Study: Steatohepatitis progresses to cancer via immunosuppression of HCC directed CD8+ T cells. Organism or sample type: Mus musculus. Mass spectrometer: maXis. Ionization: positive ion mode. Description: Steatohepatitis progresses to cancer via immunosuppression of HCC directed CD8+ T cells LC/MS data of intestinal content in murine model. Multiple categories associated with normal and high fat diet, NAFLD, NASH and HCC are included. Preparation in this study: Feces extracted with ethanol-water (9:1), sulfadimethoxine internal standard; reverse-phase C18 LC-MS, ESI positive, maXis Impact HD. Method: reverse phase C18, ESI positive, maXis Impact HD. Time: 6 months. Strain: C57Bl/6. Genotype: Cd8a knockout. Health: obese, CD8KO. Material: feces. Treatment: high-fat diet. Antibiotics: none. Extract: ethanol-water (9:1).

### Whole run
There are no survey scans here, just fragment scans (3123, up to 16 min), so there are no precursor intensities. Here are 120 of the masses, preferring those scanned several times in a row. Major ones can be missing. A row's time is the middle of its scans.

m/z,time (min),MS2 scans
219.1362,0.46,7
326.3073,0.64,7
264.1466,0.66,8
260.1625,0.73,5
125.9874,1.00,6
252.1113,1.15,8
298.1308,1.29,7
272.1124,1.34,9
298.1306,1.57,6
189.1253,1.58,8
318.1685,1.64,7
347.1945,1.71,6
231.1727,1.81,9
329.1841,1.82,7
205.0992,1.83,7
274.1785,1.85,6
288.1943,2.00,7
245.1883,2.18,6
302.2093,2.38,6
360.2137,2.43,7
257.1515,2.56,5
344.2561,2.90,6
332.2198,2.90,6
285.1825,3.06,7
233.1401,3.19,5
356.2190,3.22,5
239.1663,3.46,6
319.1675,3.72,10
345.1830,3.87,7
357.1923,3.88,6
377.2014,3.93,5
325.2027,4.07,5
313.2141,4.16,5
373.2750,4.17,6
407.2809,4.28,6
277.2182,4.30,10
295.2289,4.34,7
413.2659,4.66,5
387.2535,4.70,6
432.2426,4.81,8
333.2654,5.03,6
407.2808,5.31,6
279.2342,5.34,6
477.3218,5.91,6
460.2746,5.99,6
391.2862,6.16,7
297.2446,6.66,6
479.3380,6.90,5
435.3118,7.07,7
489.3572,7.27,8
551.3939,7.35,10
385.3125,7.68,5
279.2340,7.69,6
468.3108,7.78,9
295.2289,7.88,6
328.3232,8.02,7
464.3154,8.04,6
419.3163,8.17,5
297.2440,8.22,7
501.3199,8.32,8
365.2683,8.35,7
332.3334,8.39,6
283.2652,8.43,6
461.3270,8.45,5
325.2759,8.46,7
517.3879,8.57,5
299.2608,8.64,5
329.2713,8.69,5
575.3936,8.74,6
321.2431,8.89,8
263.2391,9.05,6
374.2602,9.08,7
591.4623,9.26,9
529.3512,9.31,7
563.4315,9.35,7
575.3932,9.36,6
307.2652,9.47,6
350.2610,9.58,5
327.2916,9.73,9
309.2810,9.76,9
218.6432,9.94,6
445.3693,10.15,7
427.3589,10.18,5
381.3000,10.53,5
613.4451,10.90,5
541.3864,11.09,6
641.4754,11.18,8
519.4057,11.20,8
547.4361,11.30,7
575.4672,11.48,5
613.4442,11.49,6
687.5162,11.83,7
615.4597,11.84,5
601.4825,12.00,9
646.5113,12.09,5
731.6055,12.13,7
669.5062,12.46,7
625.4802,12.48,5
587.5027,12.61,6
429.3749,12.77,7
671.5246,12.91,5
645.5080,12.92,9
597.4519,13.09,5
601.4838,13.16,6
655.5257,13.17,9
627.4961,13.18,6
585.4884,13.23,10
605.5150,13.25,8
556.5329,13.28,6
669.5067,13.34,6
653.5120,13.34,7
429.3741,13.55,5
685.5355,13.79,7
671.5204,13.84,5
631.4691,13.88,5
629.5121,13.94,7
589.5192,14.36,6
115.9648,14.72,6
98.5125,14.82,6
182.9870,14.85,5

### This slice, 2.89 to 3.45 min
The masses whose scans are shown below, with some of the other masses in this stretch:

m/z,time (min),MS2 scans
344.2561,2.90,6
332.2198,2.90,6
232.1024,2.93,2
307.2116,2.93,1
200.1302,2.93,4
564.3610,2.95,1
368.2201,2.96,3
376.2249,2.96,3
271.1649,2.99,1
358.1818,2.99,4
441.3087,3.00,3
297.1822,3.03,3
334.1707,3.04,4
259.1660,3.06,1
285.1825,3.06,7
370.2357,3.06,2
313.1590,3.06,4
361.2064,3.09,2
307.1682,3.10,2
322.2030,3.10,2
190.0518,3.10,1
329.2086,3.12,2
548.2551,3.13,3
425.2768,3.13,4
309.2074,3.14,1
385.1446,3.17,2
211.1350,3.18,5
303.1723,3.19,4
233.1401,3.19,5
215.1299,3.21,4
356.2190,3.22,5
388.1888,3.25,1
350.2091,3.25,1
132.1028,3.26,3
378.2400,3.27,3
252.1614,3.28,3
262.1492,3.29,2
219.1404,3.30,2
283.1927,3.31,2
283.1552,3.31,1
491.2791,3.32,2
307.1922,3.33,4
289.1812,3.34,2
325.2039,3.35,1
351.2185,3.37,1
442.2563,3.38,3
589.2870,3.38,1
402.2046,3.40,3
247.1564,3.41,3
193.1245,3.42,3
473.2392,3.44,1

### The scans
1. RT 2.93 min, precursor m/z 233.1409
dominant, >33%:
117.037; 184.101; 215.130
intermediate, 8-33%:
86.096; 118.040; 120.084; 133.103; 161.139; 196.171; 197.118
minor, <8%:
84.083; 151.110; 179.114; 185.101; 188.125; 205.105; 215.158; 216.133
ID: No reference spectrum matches. No formula scored well. Precursor loses H2O to 215.130. Small ions: 161.139 C6H17N4O+, 86.096 C5H12N+.

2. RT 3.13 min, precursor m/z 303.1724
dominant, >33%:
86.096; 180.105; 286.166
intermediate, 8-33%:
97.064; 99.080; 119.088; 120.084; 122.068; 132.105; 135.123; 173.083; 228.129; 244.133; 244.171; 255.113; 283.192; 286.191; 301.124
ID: Best ion formula, uncertain: C17H23N2O3+. This scan alone may not settle the call.
Annotated peaks: m/z 86.096 C5H12N+; m/z 97.064 C6H9O+; m/z 99.080 C6H11O+; m/z 119.088 C9H11+; m/z 180.105 C10H14NO2+; m/z 244.133 C15H18NO2+ loss of C2H5NO; m/z 244.171 C16H22NO+ loss of CHNO2; m/z 255.113 C15H15N2O2+

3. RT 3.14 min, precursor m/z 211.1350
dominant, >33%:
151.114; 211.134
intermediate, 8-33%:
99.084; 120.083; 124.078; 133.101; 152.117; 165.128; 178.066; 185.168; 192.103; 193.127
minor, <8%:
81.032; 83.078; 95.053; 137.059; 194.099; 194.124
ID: Best ion formula, uncertain: C12H19O3+.
Annotated peaks: m/z 133.101 C10H13+ loss of C2H6O3; m/z 151.114 C10H15O+ loss of C2H4O2; m/z 165.128 C11H17O+ loss of CH2O2; m/z 211.134 precursor

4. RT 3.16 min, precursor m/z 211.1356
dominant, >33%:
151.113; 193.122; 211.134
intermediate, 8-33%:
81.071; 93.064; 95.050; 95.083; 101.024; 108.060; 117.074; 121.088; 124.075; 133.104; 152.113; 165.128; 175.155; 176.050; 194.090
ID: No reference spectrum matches. No formula scored well. Precursor loses C2H4O2 to 151.113. Small ions: 81.071 C6H9+.

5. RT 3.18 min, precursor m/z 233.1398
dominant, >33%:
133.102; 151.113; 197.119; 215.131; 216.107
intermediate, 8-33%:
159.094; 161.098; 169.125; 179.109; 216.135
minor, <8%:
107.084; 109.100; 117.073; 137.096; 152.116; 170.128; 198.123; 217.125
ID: Likely formula C11H20O5 ([M+H]+, ion C11H21O5+).
Annotated peaks: m/z 133.102 C10H13+; m/z 137.096 C9H13O+; m/z 151.113 C10H15O+; m/z 161.098 C11H13O+; m/z 179.109 C11H15O2+ loss of 3 H2O; m/z 197.119 C11H17O3+ loss of 2 H2O; m/z 215.131 C11H19O4+ loss of H2O
Ranked candidates for C11H20O5 [M+H]+: 3-hydroxyundecanedioic acid, O=C(O)CCCCCCCC(O)CC(=O)O: 19%; other: 81%

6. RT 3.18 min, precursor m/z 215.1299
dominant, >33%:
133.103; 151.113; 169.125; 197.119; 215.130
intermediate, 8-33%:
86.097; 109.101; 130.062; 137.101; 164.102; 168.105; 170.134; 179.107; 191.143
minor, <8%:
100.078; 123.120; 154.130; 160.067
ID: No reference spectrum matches. No formula scored well. Precursor loses H2O to 197.119, CH2O2 to 169.125, CH2O2 + H2O to 151.113. Small ions: 86.097 C5H12N+.

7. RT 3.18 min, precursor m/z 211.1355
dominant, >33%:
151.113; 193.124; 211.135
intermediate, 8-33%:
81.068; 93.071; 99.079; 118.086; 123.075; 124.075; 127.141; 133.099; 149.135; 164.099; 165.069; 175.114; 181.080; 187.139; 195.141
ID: Best ion formula, uncertain: C12H19O3+.

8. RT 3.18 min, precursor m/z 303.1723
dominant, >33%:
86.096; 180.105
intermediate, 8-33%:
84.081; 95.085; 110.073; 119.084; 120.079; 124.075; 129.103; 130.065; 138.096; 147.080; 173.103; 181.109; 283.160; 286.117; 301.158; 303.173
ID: Best ion formula, uncertain: C17H23N2O3+. This scan alone may not settle the call.
Annotated peaks: m/z 84.081 C5H10N+; m/z 86.096 C5H12N+; m/z 95.085 C7H11+; m/z 119.084 C4H11N2O2+; m/z 124.075 C7H10NO+; m/z 129.103 C6H13N2O+; m/z 130.065 C9H8N+; m/z 147.080 C10H11O+; m/z 180.105 C10H14NO2+; m/z 303.173 precursor

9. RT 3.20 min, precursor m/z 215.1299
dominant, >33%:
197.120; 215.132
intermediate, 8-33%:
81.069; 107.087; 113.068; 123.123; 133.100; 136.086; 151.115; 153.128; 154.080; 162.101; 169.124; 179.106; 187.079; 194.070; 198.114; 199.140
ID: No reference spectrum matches. No formula scored well. Precursor loses H2O to 197.120, CH2O2 to 169.124, CH2O2 + H2O to 151.115. Small ions: 107.087 C8H11+.

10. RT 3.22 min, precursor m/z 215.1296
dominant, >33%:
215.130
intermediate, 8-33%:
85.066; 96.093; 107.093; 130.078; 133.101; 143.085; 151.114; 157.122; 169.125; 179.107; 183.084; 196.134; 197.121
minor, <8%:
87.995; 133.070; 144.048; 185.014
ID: Best ion formula, uncertain: C11H19O4+. This scan alone may not settle the call.

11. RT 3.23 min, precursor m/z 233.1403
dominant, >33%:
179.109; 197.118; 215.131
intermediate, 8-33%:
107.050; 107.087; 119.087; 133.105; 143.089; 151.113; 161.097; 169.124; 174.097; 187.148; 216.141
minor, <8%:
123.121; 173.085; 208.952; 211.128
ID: Best ion formula, uncertain: C11H21O5+.
Annotated peaks: m/z 107.050 C7H7O+; m/z 107.087 C8H11+; m/z 119.087 C9H11+; m/z 151.113 C10H15O+; m/z 161.097 C11H13O+; m/z 169.124 C10H17O2+ loss of CH2O2 + H2O; m/z 179.109 C11H15O2+ loss of 3 H2O; m/z 197.118 C11H17O3+ loss of 2 H2O

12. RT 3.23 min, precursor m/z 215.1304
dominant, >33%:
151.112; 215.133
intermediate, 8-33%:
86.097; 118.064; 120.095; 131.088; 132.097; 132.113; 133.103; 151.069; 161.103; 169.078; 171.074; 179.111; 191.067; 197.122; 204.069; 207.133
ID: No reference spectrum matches. No formula scored well. Small ions: 86.097 C5H12N+.

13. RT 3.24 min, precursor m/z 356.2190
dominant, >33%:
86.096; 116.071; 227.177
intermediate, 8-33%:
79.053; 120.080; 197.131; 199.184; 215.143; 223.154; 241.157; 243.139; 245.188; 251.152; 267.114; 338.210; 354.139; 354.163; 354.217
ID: Best ion formula, uncertain: C17H30N3O5+.
Annotated peaks: m/z 86.096 C5H12N+; m/z 116.071 C5H10NO2+; m/z 120.080 C8H10N+; m/z 197.131 C10H17N2O2+; m/z 215.143 C15H19O+; m/z 223.154 C10H23O5+; m/z 227.177 C12H23N2O2+; m/z 241.157 C12H21N2O3+; m/z 243.139 C16H19O2+; m/z 245.188 C12H25N2O3+; m/z 338.210 C17H28N3O4+ loss of H2O

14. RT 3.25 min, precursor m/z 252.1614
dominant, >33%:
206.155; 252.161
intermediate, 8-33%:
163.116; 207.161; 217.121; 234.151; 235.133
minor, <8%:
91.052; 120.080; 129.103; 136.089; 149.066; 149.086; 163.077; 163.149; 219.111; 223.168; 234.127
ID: Best ion formula, uncertain: C14H22NO3+.
Annotated peaks: m/z 120.080 C8H10N+; m/z 163.077 C10H11O2+ loss of C4H11NO; m/z 163.149 C12H19+ loss of C2H3NO3; m/z 206.155 C13H20NO+ loss of CH2O2; m/z 217.121 C14H17O2+ loss of H2O + NH3; m/z 234.151 C14H20NO2+ loss of H2O; m/z 235.133 C14H19O3+ loss of NH3; m/z 252.161 precursor

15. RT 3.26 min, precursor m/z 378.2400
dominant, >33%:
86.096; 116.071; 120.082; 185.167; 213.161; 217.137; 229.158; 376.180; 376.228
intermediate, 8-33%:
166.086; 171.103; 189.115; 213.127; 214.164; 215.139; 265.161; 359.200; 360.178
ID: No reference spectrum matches. Ranked ion formulas (unconfirmed): C20H32N3O4+ 0.11. Small ions: 120.082 C8H10N+, 116.071 C5H10NO2+, 86.096 C5H12N+.

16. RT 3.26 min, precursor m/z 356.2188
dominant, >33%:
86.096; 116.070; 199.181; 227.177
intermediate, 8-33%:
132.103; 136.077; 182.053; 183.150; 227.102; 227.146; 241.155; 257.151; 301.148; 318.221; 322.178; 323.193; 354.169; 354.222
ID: Likely formula C17H29N3O5 ([M+H]+, ion C17H30N3O5+). This scan alone may not settle the call.
Annotated peaks: m/z 86.096 C5H12N+; m/z 116.070 C5H10NO2+; m/z 132.103 C6H14NO2+; m/z 136.077 C8H10NO+; m/z 183.150 C10H19N2O+; m/z 199.181 C11H23N2O+; m/z 227.102 C10H15N2O4+; m/z 227.146 C16H19O+; m/z 227.177 C12H23N2O2+; m/z 241.155 C12H21N2O3+; m/z 257.151 C12H21N2O4+ loss of C5H9NO; m/z 322.178 C16H24N3O4+

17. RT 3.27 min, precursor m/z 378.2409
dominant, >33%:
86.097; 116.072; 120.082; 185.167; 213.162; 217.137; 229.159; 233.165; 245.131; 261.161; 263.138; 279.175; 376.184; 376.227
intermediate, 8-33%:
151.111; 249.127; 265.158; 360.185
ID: Likely formula C20H31N3O4 ([M+H]+, ion C20H32N3O4+). This scan alone may not settle the call.
Annotated peaks: m/z 86.097 C5H12N+; m/z 116.072 C5H10NO2+; m/z 120.082 C8H10N+; m/z 185.167 C10H21N2O+; m/z 213.162 C11H21N2O2+; m/z 233.165 C14H21N2O+; m/z 245.131 C14H17N2O2+; m/z 249.127 C18H17O+; m/z 261.161 C15H21N2O2+; m/z 263.138 C14H19N2O3+

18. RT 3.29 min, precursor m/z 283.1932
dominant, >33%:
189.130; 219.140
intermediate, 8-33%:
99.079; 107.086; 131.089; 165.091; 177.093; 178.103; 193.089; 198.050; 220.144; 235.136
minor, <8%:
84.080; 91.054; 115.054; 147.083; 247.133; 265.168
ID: Best ion formula, uncertain: C16H27O4+. This scan alone may not settle the call.
Annotated peaks: m/z 91.054 C7H7+; m/z 107.086 C8H11+; m/z 115.054 C9H7+; m/z 165.091 C10H13O2+; m/z 189.130 C13H17O+; m/z 219.140 C14H19O2+; m/z 235.136 C14H19O3+

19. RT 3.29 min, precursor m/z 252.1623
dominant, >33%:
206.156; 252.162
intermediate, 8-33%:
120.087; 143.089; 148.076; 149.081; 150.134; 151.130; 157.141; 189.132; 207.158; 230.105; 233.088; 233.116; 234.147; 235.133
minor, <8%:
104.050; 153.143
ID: The ion is C14H22NO3+. This scan alone may not settle the call.

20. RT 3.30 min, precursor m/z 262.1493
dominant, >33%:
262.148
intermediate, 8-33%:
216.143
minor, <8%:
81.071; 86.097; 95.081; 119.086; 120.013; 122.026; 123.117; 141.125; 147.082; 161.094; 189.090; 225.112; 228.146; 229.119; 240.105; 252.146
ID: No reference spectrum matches. No formula scored well. Precursor loses CH2O2 to 216.143. Small ions: 86.097 C5H12N+, 81.071 C6H9+.

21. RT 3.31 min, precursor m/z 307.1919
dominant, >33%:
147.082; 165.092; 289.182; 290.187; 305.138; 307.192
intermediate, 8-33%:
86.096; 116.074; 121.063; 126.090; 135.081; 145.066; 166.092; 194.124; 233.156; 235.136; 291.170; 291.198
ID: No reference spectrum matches. No formula scored well. Precursor loses H2O to 289.182. Small ions: 86.096 C5H12N+.

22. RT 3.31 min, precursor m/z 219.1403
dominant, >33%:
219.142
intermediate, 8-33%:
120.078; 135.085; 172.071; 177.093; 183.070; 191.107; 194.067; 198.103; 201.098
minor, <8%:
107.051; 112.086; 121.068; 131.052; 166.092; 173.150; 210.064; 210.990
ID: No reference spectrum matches. No formula scored well. Precursor loses C3H6 to 177.093.

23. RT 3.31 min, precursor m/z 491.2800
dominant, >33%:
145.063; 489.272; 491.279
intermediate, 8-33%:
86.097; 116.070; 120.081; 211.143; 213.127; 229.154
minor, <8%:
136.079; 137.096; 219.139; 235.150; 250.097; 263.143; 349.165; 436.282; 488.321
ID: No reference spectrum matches. No formula scored well. Small ions: 116.070 C5H10NO2+, 86.097 C5H12N+.

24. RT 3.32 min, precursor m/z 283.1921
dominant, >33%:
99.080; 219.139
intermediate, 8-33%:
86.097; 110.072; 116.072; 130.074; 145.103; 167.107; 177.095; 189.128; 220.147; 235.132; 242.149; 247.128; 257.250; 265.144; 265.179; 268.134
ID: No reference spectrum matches. No formula scored well. Small ions: 86.097 C5H12N+.

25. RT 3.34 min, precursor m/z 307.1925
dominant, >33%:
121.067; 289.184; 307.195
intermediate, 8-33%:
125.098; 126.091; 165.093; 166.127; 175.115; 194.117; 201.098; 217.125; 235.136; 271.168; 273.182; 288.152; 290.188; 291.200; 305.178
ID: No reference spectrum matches. No formula scored well. Precursor loses H2O to 289.184. Small ions: 125.098 C8H13O+.

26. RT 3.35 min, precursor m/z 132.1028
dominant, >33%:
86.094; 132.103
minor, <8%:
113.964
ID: Best ion formula, uncertain: C6H14NO2+. This scan alone may not settle the call.

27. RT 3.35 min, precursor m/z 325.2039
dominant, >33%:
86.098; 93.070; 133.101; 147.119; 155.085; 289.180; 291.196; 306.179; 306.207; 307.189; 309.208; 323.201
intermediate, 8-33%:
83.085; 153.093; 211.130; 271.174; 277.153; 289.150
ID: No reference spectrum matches. No formula scored well. Precursor loses 3 H2O to 271.174. Small ions: 153.093 C9H13O2+, 147.119 C11H15+, 86.098 C5H12N+, 83.085 C6H11+.

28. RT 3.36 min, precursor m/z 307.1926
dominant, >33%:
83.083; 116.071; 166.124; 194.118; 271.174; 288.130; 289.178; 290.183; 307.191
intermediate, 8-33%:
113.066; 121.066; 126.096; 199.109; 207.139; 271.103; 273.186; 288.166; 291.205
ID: Best ion formula, uncertain: C18H27O4+.

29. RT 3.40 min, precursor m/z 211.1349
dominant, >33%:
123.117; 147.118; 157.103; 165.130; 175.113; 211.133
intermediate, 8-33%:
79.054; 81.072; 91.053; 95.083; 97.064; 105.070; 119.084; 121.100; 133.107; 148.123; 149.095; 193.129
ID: The ion is C12H19O3+.
Annotated peaks: m/z 79.054 C6H7+; m/z 81.072 C6H9+; m/z 91.053 C7H7+; m/z 105.070 C8H9+; m/z 121.100 C9H13+ loss of C3H6O3; m/z 123.117 C9H15+ loss of C3H4O3; m/z 147.118 C11H15+ loss of CH2O2 + H2O; m/z 149.095 C10H13O+ loss of C2H6O2; m/z 157.103 C12H13+ loss of 3 H2O; m/z 165.130 C11H17O+ loss of CH2O2; m/z 175.113 C12H15O+ loss of 2 H2O; m/z 211.133 precursor

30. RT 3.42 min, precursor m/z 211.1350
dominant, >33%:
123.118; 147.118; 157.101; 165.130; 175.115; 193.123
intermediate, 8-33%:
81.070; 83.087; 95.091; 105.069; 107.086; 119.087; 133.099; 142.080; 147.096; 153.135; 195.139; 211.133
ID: The ion is C12H19O3+.
Annotated peaks: m/z 81.070 C6H9+; m/z 83.087 C6H11+; m/z 107.086 C8H11+; m/z 119.087 C9H11+ loss of C3H8O3; m/z 123.118 C9H15+ loss of C3H4O3; m/z 147.118 C11H15+ loss of CH2O2 + H2O; m/z 157.101 C12H13+ loss of 3 H2O; m/z 165.130 C11H17O+ loss of CH2O2; m/z 193.123 C12H17O2+ loss of H2O; m/z 211.133 precursor

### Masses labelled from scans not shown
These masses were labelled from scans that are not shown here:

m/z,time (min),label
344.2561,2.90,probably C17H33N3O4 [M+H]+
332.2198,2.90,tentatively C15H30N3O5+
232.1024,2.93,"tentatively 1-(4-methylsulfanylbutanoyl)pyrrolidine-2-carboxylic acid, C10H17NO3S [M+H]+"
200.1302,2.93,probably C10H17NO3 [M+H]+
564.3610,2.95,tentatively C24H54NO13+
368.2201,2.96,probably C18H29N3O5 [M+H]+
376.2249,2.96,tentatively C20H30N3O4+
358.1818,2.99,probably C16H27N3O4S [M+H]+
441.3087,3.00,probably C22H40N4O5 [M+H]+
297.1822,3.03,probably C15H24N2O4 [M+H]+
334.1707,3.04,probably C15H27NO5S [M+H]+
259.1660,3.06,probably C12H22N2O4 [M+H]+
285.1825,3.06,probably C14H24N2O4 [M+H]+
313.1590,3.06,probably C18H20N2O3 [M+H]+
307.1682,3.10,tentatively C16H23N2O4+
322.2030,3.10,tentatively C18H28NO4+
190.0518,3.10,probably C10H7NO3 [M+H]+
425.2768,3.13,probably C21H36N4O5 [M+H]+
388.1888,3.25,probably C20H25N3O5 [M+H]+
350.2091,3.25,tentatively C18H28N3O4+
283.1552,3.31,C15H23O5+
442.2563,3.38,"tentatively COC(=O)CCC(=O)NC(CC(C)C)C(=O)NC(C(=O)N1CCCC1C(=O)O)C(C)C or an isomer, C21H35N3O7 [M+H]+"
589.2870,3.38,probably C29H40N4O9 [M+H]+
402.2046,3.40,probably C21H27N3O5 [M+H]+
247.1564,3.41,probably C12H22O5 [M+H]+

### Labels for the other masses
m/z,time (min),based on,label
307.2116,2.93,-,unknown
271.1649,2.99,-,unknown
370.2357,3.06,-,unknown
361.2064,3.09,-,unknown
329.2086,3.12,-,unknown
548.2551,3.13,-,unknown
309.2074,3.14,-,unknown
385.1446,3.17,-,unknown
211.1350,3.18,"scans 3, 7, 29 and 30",tentatively C12H19O3+
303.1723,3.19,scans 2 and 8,tentatively C17H23N2O3+
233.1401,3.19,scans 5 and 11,probably C11H20O5 [M+H]+
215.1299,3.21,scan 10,tentatively C11H19O4+
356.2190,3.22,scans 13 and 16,probably C17H29N3O5 [M+H]+
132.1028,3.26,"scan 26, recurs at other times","tentatively C6H14NO2+ (perhaps background, or a peak's tail)"
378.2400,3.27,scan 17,probably C20H31N3O4 [M+H]+
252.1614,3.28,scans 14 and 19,tentatively C14H22NO3+
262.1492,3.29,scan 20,unknown
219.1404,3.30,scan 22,unknown
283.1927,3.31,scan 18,tentatively C16H27O4+
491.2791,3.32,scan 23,unknown
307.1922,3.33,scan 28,tentatively C18H27O4+
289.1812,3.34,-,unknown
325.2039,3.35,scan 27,unknown
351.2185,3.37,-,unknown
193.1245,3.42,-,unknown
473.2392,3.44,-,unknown